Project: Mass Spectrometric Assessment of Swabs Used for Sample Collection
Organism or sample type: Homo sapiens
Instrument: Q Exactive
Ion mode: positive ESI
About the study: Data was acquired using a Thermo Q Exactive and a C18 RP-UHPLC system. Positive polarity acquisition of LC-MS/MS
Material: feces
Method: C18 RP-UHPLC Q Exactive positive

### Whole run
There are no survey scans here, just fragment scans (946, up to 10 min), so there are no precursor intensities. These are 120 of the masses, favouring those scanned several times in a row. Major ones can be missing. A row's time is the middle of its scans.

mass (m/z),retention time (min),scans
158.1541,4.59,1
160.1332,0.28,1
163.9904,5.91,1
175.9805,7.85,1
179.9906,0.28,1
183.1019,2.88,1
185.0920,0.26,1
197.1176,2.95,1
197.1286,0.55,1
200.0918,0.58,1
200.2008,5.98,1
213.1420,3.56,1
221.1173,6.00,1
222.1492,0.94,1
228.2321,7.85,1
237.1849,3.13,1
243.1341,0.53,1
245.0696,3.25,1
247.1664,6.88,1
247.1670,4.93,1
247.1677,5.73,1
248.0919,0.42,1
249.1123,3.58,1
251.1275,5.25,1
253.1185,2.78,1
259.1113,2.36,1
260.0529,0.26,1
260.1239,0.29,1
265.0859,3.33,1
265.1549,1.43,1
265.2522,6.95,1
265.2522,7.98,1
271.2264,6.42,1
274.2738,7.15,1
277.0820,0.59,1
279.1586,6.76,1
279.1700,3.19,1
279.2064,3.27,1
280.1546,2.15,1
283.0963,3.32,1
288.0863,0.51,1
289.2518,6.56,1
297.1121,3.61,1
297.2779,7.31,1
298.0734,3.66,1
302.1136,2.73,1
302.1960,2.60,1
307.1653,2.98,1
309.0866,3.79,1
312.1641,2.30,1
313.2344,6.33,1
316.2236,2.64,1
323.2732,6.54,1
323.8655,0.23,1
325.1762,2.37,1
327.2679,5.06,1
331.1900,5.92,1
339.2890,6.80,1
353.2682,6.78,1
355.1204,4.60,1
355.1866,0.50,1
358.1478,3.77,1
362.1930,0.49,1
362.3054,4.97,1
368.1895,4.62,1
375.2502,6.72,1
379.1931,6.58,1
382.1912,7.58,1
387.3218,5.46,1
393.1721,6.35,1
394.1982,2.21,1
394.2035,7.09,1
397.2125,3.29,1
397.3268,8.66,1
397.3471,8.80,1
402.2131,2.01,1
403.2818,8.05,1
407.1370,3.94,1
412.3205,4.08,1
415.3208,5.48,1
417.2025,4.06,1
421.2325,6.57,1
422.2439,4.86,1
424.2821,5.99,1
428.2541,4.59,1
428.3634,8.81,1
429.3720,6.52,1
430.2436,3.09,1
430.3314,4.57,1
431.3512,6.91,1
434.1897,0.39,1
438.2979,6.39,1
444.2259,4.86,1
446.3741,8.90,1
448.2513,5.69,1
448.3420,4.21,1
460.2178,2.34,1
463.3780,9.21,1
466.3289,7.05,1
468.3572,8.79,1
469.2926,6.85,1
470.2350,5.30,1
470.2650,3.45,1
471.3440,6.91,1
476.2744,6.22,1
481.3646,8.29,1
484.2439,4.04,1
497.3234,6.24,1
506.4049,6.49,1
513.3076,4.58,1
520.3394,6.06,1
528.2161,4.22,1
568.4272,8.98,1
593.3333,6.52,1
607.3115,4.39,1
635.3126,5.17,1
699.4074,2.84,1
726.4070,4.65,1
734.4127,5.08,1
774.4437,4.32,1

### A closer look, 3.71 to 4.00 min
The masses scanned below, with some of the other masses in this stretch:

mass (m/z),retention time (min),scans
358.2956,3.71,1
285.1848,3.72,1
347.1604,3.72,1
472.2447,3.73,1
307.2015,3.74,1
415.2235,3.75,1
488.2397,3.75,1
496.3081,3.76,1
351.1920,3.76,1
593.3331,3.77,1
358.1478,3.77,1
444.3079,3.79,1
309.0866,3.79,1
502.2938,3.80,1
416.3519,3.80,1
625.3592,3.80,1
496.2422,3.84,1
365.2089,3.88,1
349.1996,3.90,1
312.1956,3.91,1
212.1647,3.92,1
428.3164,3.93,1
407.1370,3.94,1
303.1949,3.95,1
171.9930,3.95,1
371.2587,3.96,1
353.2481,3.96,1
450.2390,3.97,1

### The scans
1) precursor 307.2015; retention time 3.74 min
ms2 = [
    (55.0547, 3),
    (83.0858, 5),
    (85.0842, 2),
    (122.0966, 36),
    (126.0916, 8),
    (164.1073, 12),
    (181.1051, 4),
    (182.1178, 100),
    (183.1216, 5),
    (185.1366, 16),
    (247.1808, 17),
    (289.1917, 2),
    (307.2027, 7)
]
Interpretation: C17H27N2O3+; most likely C17H26N2O3 as [M+H]+. No structure assigned. (p = 0.79).
Fragment ions: 307.2027 precursor; 247.1808 C15H23N2O+ (C2H4O2 lost); 182.1178 C10H16NO2+; 164.1073 C10H14NO+; 126.0916 C7H12NO+; 122.0966 C8H12N+; 83.0858 C6H11+

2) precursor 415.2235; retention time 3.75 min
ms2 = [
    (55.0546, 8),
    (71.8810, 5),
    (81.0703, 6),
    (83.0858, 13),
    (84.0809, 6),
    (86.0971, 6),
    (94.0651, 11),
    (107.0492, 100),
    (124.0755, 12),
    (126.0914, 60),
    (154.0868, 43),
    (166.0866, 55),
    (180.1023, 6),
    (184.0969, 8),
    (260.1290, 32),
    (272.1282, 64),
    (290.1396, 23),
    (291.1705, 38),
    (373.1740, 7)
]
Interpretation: C23H31N2O5+; most likely C23H30N2O5 as [M+H]+. No structure assigned. (p = 0.71).
Fragment ions: 373.1740 C20H25N2O5+ (C3H6 lost); 291.1705 C16H23N2O3+; 290.1396 C16H20NO4+; 272.1282 C16H18NO3+; 260.1290 C15H18NO3+; 184.0969 C9H14NO3+; 180.1023 C10H14NO2+; 166.0866 C9H12NO2+; 154.0868 C8H12NO2+; 126.0914 C7H12NO+; 124.0755 C7H10NO+; 107.0492 C7H7O+; 94.0651 C6H8N+; 86.0971 C5H12N+; 84.0809 C5H10N+; 83.0858 C6H11+; 81.0703 C6H9+; 55.0546 C4H7+

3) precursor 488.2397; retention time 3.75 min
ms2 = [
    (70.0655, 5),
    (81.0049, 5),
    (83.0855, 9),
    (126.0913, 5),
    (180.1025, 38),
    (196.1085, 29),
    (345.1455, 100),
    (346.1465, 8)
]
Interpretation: Tentative composition C25H34N3O7+. (p = 0.63).
Fragment ions: 345.1455 C18H21N2O5+; 196.1085 C9H14N3O2+; 180.1025 C10H14NO2+; 126.0913 C7H12NO+; 83.0855 C6H11+; 70.0655 C4H8N+

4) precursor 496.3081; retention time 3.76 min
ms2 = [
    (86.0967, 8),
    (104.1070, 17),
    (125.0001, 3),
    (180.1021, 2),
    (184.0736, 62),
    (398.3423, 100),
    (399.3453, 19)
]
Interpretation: Small ions: 104.1070 C5H14NO+, 86.0967 C5H12N+.

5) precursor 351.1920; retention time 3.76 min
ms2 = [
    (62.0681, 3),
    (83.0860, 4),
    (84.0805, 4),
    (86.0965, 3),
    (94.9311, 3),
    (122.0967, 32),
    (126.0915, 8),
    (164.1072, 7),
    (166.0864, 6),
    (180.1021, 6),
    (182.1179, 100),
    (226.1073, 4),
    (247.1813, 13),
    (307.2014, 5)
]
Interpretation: Tentative composition C18H27N2O5+. (p = 0.83).
Fragment ions: 307.2014 C17H27N2O3+ (CO2 lost); 247.1813 C15H23N2O+; 182.1179 C10H16NO2+; 180.1021 C10H14NO2+; 166.0864 C9H12NO2+; 164.1072 C10H14NO+; 126.0915 C7H12NO+; 122.0967 C8H12N+; 84.0805 C5H10N+; 83.0860 C6H11+

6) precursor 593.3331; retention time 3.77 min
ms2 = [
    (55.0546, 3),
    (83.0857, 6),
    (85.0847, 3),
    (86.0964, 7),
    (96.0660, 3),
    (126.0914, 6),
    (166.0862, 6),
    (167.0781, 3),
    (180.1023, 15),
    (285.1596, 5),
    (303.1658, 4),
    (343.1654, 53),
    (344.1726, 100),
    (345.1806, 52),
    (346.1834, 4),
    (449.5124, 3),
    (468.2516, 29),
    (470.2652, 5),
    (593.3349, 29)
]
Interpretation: C33H45N4O6+; most likely C33H44N4O6 as [M+H]+. No structure assigned. (p = 0.72).
Possible structures for C33H44N4O6 [M+H]+ (probability): CCC1=C(C)C(Cc2[nH]c(C=C3N=C(CC4NC(=O)C(C)C4CC)C(C)=C3CCC(=O)O)c(CCC(=O)O)c2C)NC1=O (in silico) 16%; none of these 84%
Fragment ions: 593.3349 precursor; 470.2652 C26H36N3O5+; 345.1806 C19H25N2O4+; 344.1726 C19H24N2O4+•; 343.1654 C19H23N2O4+; 285.1596 C17H21N2O2+; 180.1023 C10H14NO2+; 166.0862 C9H12NO2+; 126.0914 C7H12NO+; 86.0964 C5H12N+; 83.0857 C6H11+

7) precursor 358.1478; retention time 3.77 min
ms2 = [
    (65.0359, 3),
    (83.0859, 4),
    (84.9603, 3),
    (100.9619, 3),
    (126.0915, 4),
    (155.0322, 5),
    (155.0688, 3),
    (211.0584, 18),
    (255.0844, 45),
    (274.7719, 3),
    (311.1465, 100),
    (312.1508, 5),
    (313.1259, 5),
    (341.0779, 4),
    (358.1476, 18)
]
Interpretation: Ranked ion formulas (unconfirmed): C14H25NNaO8+, score 0.37.

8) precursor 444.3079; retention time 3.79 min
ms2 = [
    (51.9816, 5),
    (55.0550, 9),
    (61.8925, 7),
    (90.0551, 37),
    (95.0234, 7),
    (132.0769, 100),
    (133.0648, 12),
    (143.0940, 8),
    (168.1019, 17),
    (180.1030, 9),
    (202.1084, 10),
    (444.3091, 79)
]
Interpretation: Small ions: 95.0234 C4H3N2O+, 90.0551 C3H8NO2+, 55.0550 C4H7+.

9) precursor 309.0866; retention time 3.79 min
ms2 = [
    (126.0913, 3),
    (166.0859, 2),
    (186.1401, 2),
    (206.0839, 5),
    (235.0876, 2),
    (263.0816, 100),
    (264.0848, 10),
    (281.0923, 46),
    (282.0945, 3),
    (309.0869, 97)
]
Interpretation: Likely Flazin, O=C(O)c1cc2c([nH]c3ccccc32)c(-c2ccc(CO)o2)n1 (C17H12N2O4, [M+H]+). (p = 0.74).
Possible structures for C17H12N2O4 [M+H]+ (probability): Flazin, O=C(O)c1cc2c([nH]c3ccccc32)c(-c2ccc(CO)o2)n1 74%; none of these 26%
Fragment ions: 309.0869 precursor; 281.0923 C16H13N2O3+ (CO lost); 263.0816 C16H11N2O2+ (CH2O2 lost)

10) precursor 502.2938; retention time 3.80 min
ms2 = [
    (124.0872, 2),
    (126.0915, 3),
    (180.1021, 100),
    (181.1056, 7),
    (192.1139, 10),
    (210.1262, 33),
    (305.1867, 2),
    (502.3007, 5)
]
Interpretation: Ranked ion formulas (unconfirmed): C24H44N3O6S+, score 0.22.

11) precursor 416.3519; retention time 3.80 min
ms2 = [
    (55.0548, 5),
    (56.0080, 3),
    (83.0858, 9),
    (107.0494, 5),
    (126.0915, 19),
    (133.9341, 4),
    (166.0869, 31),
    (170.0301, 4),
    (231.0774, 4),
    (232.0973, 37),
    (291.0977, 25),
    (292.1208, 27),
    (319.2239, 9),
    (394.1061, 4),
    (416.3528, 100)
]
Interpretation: Tentative composition C27H46NO2+. This scan alone may not settle the call.

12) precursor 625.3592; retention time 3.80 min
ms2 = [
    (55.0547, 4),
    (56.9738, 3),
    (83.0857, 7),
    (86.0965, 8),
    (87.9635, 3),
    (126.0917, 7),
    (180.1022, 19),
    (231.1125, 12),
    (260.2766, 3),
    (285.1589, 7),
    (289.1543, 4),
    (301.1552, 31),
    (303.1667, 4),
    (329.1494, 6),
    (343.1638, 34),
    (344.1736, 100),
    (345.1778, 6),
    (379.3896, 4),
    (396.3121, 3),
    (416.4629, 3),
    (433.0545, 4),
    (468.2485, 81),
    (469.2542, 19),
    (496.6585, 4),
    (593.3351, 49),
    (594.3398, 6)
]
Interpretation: C34H49N4O7+; most likely C34H48N4O7 as [M+H]+. No structure assigned. (p = 0.98).
Fragment ions: 593.3351 C33H45N4O6+ (CH4O lost); 468.2485 C26H34N3O5+; 344.1736 C19H24N2O4+•; 343.1638 C19H23N2O4+; 329.1494 C18H21N2O4+; 301.1552 C17H21N2O3+; 285.1589 C17H21N2O2+; 231.1125 C13H15N2O2+; 180.1022 C10H14NO2+; 126.0917 C7H12NO+; 86.0965 C5H12N+; 83.0857 C6H11+; 55.0547 C4H7+

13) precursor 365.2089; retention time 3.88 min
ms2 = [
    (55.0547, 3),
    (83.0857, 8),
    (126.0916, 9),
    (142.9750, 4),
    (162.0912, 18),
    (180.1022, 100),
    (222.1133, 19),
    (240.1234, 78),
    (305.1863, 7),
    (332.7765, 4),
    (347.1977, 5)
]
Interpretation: Small ions: 83.0857 C6H11+. Ranked ion formulas (unconfirmed): C19H29N2O5+, score 0.25.

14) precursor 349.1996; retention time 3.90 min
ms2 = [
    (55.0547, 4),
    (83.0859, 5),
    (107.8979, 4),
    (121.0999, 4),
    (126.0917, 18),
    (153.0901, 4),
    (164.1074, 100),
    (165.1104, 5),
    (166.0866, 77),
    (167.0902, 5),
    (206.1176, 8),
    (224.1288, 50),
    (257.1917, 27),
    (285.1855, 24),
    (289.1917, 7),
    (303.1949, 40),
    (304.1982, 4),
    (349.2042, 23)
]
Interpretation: Tentative composition C20H29O5+. Much of the strong signal is not assigned to this ion.

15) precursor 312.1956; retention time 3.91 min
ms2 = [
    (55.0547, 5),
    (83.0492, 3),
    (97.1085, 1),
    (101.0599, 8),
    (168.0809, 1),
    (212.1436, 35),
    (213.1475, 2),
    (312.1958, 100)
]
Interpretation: Composition C20H26NO2+; not identified further. (p = 0.99).
Fragment ions: 312.1958 precursor; 212.1436 C15H18N+; 101.0599 C5H9O2+; 83.0492 C5H7O+; 55.0547 C4H7+

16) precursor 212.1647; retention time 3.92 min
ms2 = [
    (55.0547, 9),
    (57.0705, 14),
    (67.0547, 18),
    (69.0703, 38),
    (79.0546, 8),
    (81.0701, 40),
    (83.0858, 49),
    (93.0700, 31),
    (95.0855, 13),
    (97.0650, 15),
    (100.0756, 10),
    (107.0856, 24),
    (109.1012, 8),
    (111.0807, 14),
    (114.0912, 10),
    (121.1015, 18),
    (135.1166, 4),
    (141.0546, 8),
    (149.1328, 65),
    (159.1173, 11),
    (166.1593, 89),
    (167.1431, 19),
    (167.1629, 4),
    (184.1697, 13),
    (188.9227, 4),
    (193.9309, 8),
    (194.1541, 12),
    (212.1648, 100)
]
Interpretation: Level 3: related to the [M+H-H2O]+ ion of Dodecanedioic acid, O=C(O)CCCCCCCCCCC(=O)O, with +HN -O (-0.9840 Da). That gives C12H22NO2+. The scaffold is a hypothesis.
Fragment ions: 212.1648 precursor; 167.1431 C11H19O+ (CH3NO lost); 166.1593 C11H20N+ (CH2O2 lost); 159.1173 C12H15+ (2 H2O + NH3 lost); 149.1328 C11H17+ (CH5NO2 lost); 135.1166 C10H15+ (C2H7NO2 lost); 121.1015 C9H13+ (C3H9NO2 lost); 114.0912 C6H12NO+ (C6H10O lost); 111.0807 C7H11O+; 109.1012 C8H13+; 107.0856 C8H11+; 97.0650 C6H9O+; 95.0855 C7H11+; 93.0700 C7H9+; 83.0858 C6H11+; 81.0701 C6H9+; 79.0546 C6H7+; 69.0703 C5H9+; 67.0547 C5H7+; 57.0705 C4H9+; 55.0547 C4H7+

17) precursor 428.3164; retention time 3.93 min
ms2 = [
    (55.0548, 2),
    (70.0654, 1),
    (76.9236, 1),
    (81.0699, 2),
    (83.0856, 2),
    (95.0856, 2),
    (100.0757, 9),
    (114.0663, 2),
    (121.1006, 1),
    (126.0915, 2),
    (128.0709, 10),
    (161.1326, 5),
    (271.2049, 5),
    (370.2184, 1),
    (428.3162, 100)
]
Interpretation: Tentative composition C27H42NO3+. (p = 0.80).
Fragment ions: 428.3162 precursor; 271.2049 C19H27O+; 161.1326 C12H17+; 128.0709 C6H10NO2+; 126.0915 C7H12NO+; 121.1006 C9H13+; 100.0757 C5H10NO+; 95.0856 C7H11+; 83.0856 C6H11+; 81.0699 C6H9+; 70.0654 C4H8N+; 55.0548 C4H7+

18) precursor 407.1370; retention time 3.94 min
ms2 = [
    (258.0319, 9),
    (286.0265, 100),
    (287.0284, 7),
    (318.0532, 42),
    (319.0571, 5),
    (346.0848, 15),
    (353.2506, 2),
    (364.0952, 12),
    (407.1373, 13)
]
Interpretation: Likely Amlodipine metabolite M9, CCOC(=O)c1c(COCCN)nc(C)c(C(=O)OC)c1-c1ccccc1Cl (C20H23ClN2O5, [M+H]+). Much of the strong signal is not assigned to this ion.

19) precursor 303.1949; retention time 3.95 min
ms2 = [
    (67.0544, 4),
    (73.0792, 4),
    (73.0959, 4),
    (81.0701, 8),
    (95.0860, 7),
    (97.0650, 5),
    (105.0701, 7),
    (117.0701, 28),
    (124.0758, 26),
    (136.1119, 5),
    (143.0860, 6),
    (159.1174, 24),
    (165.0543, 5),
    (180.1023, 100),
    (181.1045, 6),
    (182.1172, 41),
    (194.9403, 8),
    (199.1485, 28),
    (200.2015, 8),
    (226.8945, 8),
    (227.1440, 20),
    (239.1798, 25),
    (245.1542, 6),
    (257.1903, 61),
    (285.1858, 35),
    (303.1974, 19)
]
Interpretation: C19H27O3+; most likely C19H26O3 as [M+H]+. No structure assigned. (p = 0.84).
Fragment ions: 303.1974 precursor; 285.1858 C19H25O2+ (H2O lost); 257.1903 C18H25O+ (CH2O2 lost); 245.1542 C16H21O2+ (C3H6O lost); 239.1798 C18H23+ (CH2O2 + H2O lost); 227.1440 C16H19O+ (C3H8O2 lost); 199.1485 C15H19+; 165.0543 C9H9O3+; 159.1174 C12H15+; 143.0860 C11H11+; 117.0701 C9H9+; 105.0701 C8H9+; 97.0650 C6H9O+; 95.0860 C7H11+; 81.0701 C6H9+; 67.0544 C5H7+

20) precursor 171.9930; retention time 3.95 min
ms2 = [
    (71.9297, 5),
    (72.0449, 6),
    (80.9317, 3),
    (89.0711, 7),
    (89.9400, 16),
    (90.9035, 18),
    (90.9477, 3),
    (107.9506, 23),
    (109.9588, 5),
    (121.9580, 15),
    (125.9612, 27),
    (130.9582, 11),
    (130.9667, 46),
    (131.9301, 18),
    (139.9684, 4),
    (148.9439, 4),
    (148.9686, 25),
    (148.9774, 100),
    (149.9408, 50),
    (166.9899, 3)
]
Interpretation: Reads as inorganic or metal-containing ion. (p = 0.80)

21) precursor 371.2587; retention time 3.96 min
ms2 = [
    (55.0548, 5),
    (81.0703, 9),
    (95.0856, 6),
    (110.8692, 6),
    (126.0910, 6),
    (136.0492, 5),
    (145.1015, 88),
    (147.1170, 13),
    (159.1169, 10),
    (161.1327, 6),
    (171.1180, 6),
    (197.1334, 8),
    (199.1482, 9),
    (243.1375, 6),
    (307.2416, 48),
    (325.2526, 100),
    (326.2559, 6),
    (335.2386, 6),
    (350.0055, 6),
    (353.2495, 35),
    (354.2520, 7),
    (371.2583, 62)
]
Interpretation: Composition C24H35O3+; not identified further. (p = 1.00).
Fragment ions: 371.2583 precursor; 353.2495 C24H33O2+ (H2O lost); 335.2386 C24H31O+ (2 H2O lost); 325.2526 C23H33O+ (CH2O2 lost); 307.2416 C23H31+ (CH2O2 + H2O lost); 243.1375 C16H19O2+; 199.1482 C15H19+; 197.1334 C15H17+; 171.1180 C13H15+; 161.1327 C12H17+; 159.1169 C12H15+; 147.1170 C11H15+; 145.1015 C11H13+; 95.0856 C7H11+; 81.0703 C6H9+; 55.0548 C4H7+

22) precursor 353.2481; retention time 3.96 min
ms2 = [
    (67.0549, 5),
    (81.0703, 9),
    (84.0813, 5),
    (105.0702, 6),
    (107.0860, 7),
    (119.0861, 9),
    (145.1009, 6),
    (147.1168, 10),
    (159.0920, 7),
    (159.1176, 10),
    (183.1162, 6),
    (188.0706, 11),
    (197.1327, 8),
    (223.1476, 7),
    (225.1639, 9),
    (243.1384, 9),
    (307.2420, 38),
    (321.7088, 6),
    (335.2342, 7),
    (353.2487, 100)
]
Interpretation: Neutral losses: CH2O2 to 307.2420. Small ions: 159.1176 C12H15+, 147.1168 C11H15+, 145.1009 C11H13+, 119.0861 C9H11+, 107.0860 C8H11+, 105.0702 C8H9+, 84.0813 C5H10N+, 81.0703 C6H9+, 67.0549 C5H7+.

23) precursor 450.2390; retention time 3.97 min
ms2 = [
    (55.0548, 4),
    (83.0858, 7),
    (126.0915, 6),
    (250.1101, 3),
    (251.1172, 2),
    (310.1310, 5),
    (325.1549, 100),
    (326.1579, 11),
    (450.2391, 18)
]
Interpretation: Tentative composition C26H32N3O4+. (p = 0.57).
Fragment ions: 450.2391 precursor; 325.1549 C19H21N2O3+; 126.0915 C7H12NO+; 83.0858 C6H11+

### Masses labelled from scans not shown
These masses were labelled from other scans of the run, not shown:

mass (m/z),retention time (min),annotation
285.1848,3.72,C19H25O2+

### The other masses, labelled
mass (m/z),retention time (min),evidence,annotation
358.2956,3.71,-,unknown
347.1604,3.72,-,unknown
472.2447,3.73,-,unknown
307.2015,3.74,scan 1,probably C17H26N2O3 [M+H]+
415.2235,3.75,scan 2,probably C23H30N2O5 [M+H]+
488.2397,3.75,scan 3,tentatively C25H34N3O7+
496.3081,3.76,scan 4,unknown
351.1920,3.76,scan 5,tentatively C18H27N2O5+
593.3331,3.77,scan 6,probably C33H44N4O6 [M+H]+
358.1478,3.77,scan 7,unknown
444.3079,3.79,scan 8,unknown
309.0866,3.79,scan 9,"likely Flazin, C17H12N2O4 [M+H]+"
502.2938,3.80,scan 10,unknown
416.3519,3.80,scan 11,tentatively C27H46NO2+
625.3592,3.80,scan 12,probably C34H48N4O7 [M+H]+
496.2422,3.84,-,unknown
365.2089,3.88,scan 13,unknown
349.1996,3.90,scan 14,tentatively C20H29O5+ (the spectrum may be mixed)
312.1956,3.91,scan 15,C20H26NO2+
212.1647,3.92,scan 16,C12H22NO2+
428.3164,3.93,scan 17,tentatively C27H42NO3+
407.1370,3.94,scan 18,"likely Amlodipine metabolite M9, C20H23ClN2O5 [M+H]+ (the spectrum may be mixed)"
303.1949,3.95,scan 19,probably C19H26O3 [M+H]+
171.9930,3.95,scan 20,probably an inorganic or metal-containing ion
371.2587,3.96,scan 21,C24H35O3+
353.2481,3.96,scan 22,unknown
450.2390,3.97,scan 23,tentatively C26H32N3O4+